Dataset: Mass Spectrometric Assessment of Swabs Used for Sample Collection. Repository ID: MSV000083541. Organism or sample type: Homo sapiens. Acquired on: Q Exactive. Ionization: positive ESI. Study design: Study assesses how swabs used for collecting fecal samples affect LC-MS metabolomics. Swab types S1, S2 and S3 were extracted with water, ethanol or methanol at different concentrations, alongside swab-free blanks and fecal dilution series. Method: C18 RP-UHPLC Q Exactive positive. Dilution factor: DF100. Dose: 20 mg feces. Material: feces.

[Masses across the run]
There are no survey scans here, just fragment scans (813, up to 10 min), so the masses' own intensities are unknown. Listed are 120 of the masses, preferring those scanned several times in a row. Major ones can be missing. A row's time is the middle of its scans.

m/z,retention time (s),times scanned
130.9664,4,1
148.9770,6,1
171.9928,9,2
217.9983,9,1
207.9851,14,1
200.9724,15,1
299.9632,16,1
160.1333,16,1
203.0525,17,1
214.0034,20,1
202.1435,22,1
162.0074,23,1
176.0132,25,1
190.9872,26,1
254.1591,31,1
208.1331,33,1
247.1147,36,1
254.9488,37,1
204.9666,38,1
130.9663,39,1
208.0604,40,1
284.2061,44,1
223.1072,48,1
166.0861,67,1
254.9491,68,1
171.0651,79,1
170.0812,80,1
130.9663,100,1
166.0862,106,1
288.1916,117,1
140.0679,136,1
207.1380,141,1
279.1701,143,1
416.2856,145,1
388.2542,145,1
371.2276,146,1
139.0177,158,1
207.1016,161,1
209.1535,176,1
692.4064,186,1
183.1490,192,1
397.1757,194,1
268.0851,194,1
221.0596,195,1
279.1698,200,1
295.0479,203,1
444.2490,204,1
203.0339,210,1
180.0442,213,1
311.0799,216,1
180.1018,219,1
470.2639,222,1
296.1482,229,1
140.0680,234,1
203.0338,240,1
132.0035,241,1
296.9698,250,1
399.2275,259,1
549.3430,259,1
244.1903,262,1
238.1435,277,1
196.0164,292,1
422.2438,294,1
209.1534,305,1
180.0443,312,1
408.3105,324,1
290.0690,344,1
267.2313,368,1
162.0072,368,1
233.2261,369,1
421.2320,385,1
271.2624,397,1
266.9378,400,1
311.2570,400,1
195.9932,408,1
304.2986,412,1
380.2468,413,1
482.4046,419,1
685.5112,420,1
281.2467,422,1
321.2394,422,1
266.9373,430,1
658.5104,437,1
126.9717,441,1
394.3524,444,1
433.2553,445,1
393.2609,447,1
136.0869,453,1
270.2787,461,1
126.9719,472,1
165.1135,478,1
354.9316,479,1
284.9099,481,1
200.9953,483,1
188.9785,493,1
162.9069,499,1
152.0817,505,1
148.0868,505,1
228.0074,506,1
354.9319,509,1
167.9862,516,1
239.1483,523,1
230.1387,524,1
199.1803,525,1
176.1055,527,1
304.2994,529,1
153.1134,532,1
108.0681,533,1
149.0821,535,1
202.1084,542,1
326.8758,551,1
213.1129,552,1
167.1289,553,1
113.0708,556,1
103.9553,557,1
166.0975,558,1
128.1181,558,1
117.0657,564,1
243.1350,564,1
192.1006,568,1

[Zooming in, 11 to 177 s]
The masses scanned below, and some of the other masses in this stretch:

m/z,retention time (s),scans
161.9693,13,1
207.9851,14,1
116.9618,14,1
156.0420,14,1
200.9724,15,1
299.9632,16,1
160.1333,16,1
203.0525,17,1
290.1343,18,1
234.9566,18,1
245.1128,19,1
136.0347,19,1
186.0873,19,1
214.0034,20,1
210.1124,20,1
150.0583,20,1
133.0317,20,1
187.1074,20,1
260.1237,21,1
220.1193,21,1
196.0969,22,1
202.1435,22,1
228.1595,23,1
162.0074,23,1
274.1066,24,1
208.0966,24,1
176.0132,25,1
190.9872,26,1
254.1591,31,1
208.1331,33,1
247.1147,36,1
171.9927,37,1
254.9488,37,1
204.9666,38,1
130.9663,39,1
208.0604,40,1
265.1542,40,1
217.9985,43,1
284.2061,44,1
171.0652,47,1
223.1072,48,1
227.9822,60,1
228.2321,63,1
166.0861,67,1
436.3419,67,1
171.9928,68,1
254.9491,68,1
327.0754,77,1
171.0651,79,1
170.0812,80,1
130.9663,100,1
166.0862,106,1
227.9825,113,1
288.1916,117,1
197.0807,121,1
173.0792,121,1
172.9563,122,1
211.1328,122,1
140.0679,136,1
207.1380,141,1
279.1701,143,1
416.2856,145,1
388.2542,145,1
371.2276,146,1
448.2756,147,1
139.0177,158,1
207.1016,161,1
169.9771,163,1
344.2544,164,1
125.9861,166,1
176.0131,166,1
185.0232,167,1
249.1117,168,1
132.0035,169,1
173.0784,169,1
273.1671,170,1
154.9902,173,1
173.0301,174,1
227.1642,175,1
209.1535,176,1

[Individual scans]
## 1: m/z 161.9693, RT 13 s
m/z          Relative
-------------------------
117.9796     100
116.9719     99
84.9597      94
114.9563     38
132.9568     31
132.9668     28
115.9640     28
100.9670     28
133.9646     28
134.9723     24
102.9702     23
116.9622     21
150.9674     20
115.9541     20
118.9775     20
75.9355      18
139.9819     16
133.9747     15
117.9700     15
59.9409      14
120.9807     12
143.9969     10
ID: Reads as inorganic or metal-containing ion.

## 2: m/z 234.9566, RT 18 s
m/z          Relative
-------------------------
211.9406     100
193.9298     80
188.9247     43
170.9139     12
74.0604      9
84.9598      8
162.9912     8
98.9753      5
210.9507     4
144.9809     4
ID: Reads as inorganic or metal-containing ion.

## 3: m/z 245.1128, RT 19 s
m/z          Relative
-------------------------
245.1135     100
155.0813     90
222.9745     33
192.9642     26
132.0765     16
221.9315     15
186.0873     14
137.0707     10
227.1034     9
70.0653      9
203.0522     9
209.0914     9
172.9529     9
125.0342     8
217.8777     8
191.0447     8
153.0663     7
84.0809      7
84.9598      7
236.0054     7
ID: Ion formula probably C10H17N2O5+. Another ion of the same compound would help confirm this.
Peak assignments:
- m/z 70.0653 C4H8N+
- m/z 84.0809 C5H10N+
- m/z 125.0342 C5H5N2O2+
- m/z 137.0707 C7H9N2O+
- m/z 153.0663 C7H9N2O2+ (loss of C3H8O3)
- m/z 155.0813 C7H11N2O2+ (loss of C3H6O3)
- m/z 209.0914 C10H13N2O3+ (loss of 2 H2O)
- m/z 227.1034 C10H15N2O4+ (loss of H2O)
- m/z 245.1135 precursor

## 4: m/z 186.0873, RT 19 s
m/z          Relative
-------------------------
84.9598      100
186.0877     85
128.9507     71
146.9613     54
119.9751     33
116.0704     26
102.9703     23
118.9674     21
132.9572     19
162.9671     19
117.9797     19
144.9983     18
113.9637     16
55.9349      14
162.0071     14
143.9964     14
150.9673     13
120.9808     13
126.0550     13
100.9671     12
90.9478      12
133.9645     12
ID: Ion formula probably C7H12N3O3+. A better scan would help confirm this. Much of the strong signal is not assigned to this ion.

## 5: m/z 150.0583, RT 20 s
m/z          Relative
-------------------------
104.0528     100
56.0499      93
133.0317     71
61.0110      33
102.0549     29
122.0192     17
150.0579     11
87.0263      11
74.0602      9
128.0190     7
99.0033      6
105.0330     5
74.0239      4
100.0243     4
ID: Level 2: Methionine | C5H11NO2S | [M+H]+ | CSCCC(N)C(=O)O. Class: Organic acids and derivatives / Carboxylic acids and derivatives.
Peak assignments:
- m/z 56.0499 C3H6N+ (loss of C2H6O2S)
- m/z 61.0110 C2H5S+ (loss of C3H7NO2)
- m/z 74.0239 C2H4NO2+ (loss of C3H8S)
- m/z 74.0602 C3H8NO+ (loss of C2H4OS)
- m/z 87.0263 C4H7S+ (loss of CH5NO2)
- m/z 102.0549 C4H8NO2+ (loss of CH4S)
- m/z 104.0528 C4H10NS+ (loss of CH2O2)
- m/z 133.0317 C5H9O2S+ (loss of NH3)
- m/z 150.0579 precursor

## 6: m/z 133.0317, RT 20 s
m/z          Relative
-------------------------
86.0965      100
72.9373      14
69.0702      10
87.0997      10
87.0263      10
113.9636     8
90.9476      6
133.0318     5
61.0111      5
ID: Appears at about the same time as scan 5, and the two masses fit one molecule, C5H11NO2S, as [M+H]+ there and [M+H-NH3]+ here. From this scan alone: Low-mass fragments fit 69.0702 C5H9+. No formula scored well. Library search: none.

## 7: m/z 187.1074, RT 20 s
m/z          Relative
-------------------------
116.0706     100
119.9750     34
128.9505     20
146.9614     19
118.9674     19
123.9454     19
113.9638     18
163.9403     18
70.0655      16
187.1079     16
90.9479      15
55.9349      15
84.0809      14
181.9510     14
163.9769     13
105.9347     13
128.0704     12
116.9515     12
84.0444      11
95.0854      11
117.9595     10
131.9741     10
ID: Likely formula C8H14N2O3 ([M+H]+, ion C8H15N2O3+). Much of the strong signal is not assigned to this ion.

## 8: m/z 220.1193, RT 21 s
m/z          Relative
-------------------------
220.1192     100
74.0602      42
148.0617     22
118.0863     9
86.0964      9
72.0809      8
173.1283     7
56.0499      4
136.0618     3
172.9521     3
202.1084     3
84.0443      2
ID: [M+H]+ of C10H13N5O; best candidate, uncertain: Zeatin, CC(=CCNc1nc[nH]c2ncnc1-2)CO.
Candidates for C10H13N5O [M+H]+, with the chance of each:
- Zeatin, CC(=CCNc1nc[nH]c2ncnc1-2)CO: 0.63
- 1-(7H-purin-6-yl)piperidin-4-ol, OC1CCN(c2ncnc3nc[nH]c23)CC1: 0.04
- other: 0.33
Peak assignments:
- m/z 56.0499 C3H6N+
- m/z 72.0809 C4H10N+
- m/z 74.0602 C3H8NO+
- m/z 84.0443 C4H6NO+
- m/z 136.0618 C5H6N5+ (loss of C5H8O)
- m/z 148.0617 C6H6N5+ (loss of C4H8O)
- m/z 202.1084 C10H12N5+ (loss of H2O)
- m/z 220.1192 precursor

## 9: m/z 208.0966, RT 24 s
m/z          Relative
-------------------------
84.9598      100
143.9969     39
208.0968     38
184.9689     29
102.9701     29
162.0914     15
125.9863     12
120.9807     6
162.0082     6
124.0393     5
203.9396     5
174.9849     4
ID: The ion is C11H14NO3+. A better scan would help confirm this. Much of the strong signal is not assigned to this ion.

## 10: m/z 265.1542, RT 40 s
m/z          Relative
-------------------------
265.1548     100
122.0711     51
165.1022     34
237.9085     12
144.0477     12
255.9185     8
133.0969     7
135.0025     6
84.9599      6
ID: The ion is C14H21N2O3+. A better scan would help confirm this.

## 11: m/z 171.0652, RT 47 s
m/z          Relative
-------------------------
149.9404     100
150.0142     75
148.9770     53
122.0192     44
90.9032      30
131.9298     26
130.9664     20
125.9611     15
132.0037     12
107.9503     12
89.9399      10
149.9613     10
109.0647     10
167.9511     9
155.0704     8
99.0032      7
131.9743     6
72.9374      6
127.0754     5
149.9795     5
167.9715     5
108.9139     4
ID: The ion is C8H11O4+. A better scan would help confirm this. Much of the strong signal is not assigned to this ion.

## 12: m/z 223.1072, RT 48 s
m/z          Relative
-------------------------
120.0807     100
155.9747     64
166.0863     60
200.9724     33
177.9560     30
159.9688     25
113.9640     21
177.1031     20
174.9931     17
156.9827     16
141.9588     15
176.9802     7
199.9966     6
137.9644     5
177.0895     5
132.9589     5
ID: [M+H]+ of C11H14N2O3; probably Glycyl-phenylalanine, NCC(=O)NC(Cc1ccccc1)C(=O)O or a near isomer. Much of the strong signal is not assigned to this ion.

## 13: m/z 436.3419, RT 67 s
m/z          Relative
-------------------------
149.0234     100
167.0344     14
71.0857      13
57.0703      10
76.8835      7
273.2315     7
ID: Likely formula C26H42O4 ([M+NH4]+, ion C26H46NO4+). Likely class: Benzene and substituted derivatives.
Candidates for C26H42O4 [M+NH4]+, with the chance of each:
- Dinonyl phthalate, CCCCCCCCCOC(=O)c1ccccc1C(=O)OCCCCCCCCC: 0.11
- Octyl decyl phthalate, CCCCCCCCCCOC(=O)c1ccccc1C(=O)OCCCCCCCC: 0.05
- 1-O-heptyl 2-O-undecyl benzene-1,2-dicarboxylate, CCCCCCCCCCCOC(=O)c1ccccc1C(=O)OCCCCCCC: 0.04
- bis(2-ethylheptyl) benzene-1,2-dicarboxylate, CCCCCC(CC)COC(=O)c1ccccc1C(=O)OCC(CC)CCCCC: 0.03
- other: 0.77
Peak assignments:
- m/z 57.0703 C4H9+
- m/z 71.0857 C5H11+
- m/z 149.0234 C8H5O3+
- m/z 167.0344 C8H7O4+

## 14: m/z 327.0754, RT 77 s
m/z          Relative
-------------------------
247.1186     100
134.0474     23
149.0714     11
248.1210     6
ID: Ion formula probably C12H15N4O5S+.
Peak assignments:
- m/z 134.0474 C7H6N2O+•
- m/z 149.0714 C8H9N2O+
- m/z 247.1186 C12H15N4O2+ (loss of SO3)

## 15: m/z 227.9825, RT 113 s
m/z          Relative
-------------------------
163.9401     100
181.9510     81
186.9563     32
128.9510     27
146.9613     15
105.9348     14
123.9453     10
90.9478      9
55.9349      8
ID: Reads as inorganic or metal-containing ion.

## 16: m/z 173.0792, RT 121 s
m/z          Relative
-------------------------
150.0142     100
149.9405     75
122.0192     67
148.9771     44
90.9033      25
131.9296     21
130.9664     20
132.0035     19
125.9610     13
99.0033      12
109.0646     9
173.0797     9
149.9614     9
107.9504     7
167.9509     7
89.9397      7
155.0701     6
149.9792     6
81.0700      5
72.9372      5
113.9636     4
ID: Ion formula probably C6H14NaO4+. This spectrum alone may not be enough to confirm it. Much of the strong signal is not assigned to this ion.

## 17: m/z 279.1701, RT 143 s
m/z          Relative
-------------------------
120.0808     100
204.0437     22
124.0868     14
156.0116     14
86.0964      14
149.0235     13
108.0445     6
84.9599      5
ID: Likely formula C15H22N2O3 ([M+H]+, ion C15H23N2O3+). Likely class: Carboxylic acids and derivatives. A better scan would help confirm this.
Peak assignments:
- m/z 86.0964 C5H12N+
- m/z 108.0445 C6H6NO+
- m/z 120.0808 C8H10N+
- m/z 149.0235 C8H5O3+

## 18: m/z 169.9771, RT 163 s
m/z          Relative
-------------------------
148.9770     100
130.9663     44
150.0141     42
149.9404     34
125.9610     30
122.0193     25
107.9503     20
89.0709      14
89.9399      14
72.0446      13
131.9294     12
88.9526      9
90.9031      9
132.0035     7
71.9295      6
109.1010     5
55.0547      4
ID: Reads as inorganic or metal-containing ion.

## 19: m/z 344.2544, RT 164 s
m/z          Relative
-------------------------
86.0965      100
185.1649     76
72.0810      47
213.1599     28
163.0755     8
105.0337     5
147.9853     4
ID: Likely formula C17H33N3O4 ([M+H]+, ion C17H34N3O4+). Likely class: Polypeptides.
Candidates for C17H33N3O4 [M+H]+, with the chance of each:
- Val-Ile-Ile, CCC(C)C(NC(=O)C(NC(=O)C(N)C(C)C)C(C)CC)C(=O)O: 0.06
- Val-Ile-Leu, CCC(C)C(NC(=O)C(N)C(C)C)C(=O)NC(CC(C)C)C(=O)O: 0.04
- Val-Leu-Ile, CCC(C)C(NC(=O)C(CC(C)C)NC(=O)C(N)C(C)C)C(=O)O: 0.03
- other: 0.87
Peak assignments:
- m/z 72.0810 C4H10N+
- m/z 86.0965 C5H12N+
- m/z 105.0337 C7H5O+
- m/z 163.0755 C10H11O2+
- m/z 185.1649 C10H21N2O+
- m/z 213.1599 C11H21N2O2+

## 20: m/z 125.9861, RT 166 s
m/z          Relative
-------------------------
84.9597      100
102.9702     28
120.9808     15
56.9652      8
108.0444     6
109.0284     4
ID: Likely calcium adduct ion: CaC3H4NO2+.

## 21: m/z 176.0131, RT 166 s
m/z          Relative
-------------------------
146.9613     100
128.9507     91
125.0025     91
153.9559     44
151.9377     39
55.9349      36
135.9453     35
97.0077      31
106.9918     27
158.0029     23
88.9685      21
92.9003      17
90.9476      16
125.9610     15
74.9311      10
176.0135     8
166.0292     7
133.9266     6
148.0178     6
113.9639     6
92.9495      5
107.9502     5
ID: Losses from the precursor: H2O to 158.0029. No formula scored well. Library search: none.

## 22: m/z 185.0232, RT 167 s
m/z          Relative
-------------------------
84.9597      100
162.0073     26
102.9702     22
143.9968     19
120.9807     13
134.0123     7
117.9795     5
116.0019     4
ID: Likely calcium adduct ion: CaC5H9N2O3+.

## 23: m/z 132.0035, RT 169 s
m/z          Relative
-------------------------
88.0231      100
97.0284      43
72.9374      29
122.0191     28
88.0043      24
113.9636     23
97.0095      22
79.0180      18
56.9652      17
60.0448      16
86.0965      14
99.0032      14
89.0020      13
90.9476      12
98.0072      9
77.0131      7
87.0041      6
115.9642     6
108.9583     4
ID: No formula scored well. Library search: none.

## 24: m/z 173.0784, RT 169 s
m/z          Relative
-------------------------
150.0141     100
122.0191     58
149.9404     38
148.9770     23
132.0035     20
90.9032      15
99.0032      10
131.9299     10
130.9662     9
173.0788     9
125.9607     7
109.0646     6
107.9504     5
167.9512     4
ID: Ion formula probably C6H14NaO4+. This spectrum alone may not be enough to confirm it. Much of the strong signal is not assigned to this ion.

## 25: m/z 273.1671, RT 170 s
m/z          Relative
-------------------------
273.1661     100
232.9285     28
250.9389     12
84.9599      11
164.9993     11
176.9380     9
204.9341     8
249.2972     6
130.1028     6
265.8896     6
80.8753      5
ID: The ion is C12H26NaO5+. Another ion of the same compound would help confirm this.

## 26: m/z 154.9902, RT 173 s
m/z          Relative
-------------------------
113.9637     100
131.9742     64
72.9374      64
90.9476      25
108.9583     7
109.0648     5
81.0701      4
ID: Reads as inorganic or metal-containing ion.

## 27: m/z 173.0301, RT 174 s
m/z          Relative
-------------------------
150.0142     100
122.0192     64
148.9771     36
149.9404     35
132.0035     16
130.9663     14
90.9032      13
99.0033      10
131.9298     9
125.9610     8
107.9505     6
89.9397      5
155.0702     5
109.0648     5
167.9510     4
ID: Reads as inorganic or metal-containing ion.

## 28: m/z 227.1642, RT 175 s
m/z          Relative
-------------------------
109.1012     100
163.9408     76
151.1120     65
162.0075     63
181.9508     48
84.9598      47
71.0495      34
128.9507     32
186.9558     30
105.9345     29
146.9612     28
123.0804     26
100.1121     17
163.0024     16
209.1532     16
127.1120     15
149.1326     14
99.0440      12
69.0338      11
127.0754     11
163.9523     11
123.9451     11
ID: Ion formula probably C13H23O3+. Much of the strong signal is not assigned to this ion.

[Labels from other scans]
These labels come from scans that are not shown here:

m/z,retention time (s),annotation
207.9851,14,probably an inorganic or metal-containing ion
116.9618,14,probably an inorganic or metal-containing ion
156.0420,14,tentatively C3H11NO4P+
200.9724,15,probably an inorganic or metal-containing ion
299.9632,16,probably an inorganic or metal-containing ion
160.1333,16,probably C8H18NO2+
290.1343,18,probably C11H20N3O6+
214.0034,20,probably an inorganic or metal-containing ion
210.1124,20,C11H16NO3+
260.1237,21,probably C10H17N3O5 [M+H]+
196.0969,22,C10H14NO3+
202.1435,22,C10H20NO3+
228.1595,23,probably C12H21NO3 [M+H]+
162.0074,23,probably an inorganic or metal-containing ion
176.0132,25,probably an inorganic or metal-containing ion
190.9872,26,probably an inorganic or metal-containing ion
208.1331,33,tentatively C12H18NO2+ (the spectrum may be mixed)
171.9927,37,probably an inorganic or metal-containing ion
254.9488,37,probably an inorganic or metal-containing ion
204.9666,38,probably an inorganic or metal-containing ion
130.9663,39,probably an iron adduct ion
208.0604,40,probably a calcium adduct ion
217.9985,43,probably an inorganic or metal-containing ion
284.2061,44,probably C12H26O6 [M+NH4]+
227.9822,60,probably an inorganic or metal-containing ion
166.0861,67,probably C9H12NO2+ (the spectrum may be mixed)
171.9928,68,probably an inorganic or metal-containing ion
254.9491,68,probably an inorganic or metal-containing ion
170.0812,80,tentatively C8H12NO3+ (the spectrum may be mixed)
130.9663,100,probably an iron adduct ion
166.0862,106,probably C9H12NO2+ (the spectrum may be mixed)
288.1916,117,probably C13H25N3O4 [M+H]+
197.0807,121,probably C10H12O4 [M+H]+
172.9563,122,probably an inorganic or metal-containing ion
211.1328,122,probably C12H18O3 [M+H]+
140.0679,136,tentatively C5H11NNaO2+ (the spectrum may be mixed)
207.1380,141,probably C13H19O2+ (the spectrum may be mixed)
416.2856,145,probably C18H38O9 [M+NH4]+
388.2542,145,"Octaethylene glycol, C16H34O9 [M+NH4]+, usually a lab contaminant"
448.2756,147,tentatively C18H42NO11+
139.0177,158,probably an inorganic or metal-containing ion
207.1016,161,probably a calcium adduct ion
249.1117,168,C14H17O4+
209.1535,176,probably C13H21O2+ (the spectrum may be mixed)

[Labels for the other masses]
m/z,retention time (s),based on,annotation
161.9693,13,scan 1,probably an inorganic or metal-containing ion
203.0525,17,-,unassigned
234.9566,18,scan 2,probably an inorganic or metal-containing ion
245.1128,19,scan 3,tentatively C10H17N2O5+
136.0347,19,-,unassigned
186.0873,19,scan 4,tentatively C7H12N3O3+ (the spectrum may be mixed)
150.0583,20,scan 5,"putatively Methionine, C5H11NO2S [M+H]+"
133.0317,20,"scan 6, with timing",probably [M+H-NH3]+ of the molecule that gives 150.0583 (putatively Methionine)
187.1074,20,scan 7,probably C8H14N2O3 [M+H]+ (the spectrum may be mixed)
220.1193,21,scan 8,"tentatively Zeatin, C10H13N5O [M+H]+"
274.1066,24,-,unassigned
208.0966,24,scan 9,probably C11H14NO3+ (the spectrum may be mixed)
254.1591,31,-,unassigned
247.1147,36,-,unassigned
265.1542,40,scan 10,probably C14H21N2O3+
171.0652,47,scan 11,probably C8H11O4+ (the spectrum may be mixed)
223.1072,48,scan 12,"likely Glycyl-phenylalanine or an isomer, C11H14N2O3 [M+H]+ (the spectrum may be mixed)"
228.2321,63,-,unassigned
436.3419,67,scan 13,probably C26H42O4 [M+NH4]+
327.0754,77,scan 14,tentatively C12H15N4O5S+
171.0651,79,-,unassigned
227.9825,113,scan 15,probably an inorganic or metal-containing ion
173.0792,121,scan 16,tentatively C6H14NaO4+ (the spectrum may be mixed)
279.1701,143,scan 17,probably C15H22N2O3 [M+H]+
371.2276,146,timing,"probably [M+H]+ of the molecule that gives 388.2542 (Octaethylene glycol), usually a lab contaminant"
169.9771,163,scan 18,probably an inorganic or metal-containing ion
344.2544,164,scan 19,probably C17H33N3O4 [M+H]+
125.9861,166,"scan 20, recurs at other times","probably a calcium adduct ion (perhaps background, or a peak's tail)"
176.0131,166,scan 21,unassigned
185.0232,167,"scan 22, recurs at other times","probably a calcium adduct ion (perhaps background, or a peak's tail)"
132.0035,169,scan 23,unassigned
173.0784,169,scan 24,tentatively C6H14NaO4+ (the spectrum may be mixed)
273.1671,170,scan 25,probably C12H26NaO5+
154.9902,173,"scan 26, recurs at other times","probably an inorganic or metal-containing ion (perhaps background, or a peak's tail)"
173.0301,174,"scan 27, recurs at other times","probably an inorganic or metal-containing ion (perhaps background, or a peak's tail)"
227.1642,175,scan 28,tentatively C13H23O3+ (the spectrum may be mixed)

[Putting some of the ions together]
- At 20 s, 2 masses probably come from one molecule, putatively Methionine (C5H11NO2S): 150.0583 [M+H]+ and 133.0317 [M+H-NH3]+.
- At 145 s, 2 masses probably come from one molecule, Octaethylene glycol (C16H34O9), usually a lab contaminant: 388.2542 [M+NH4]+ and 371.2276 [M+H]+.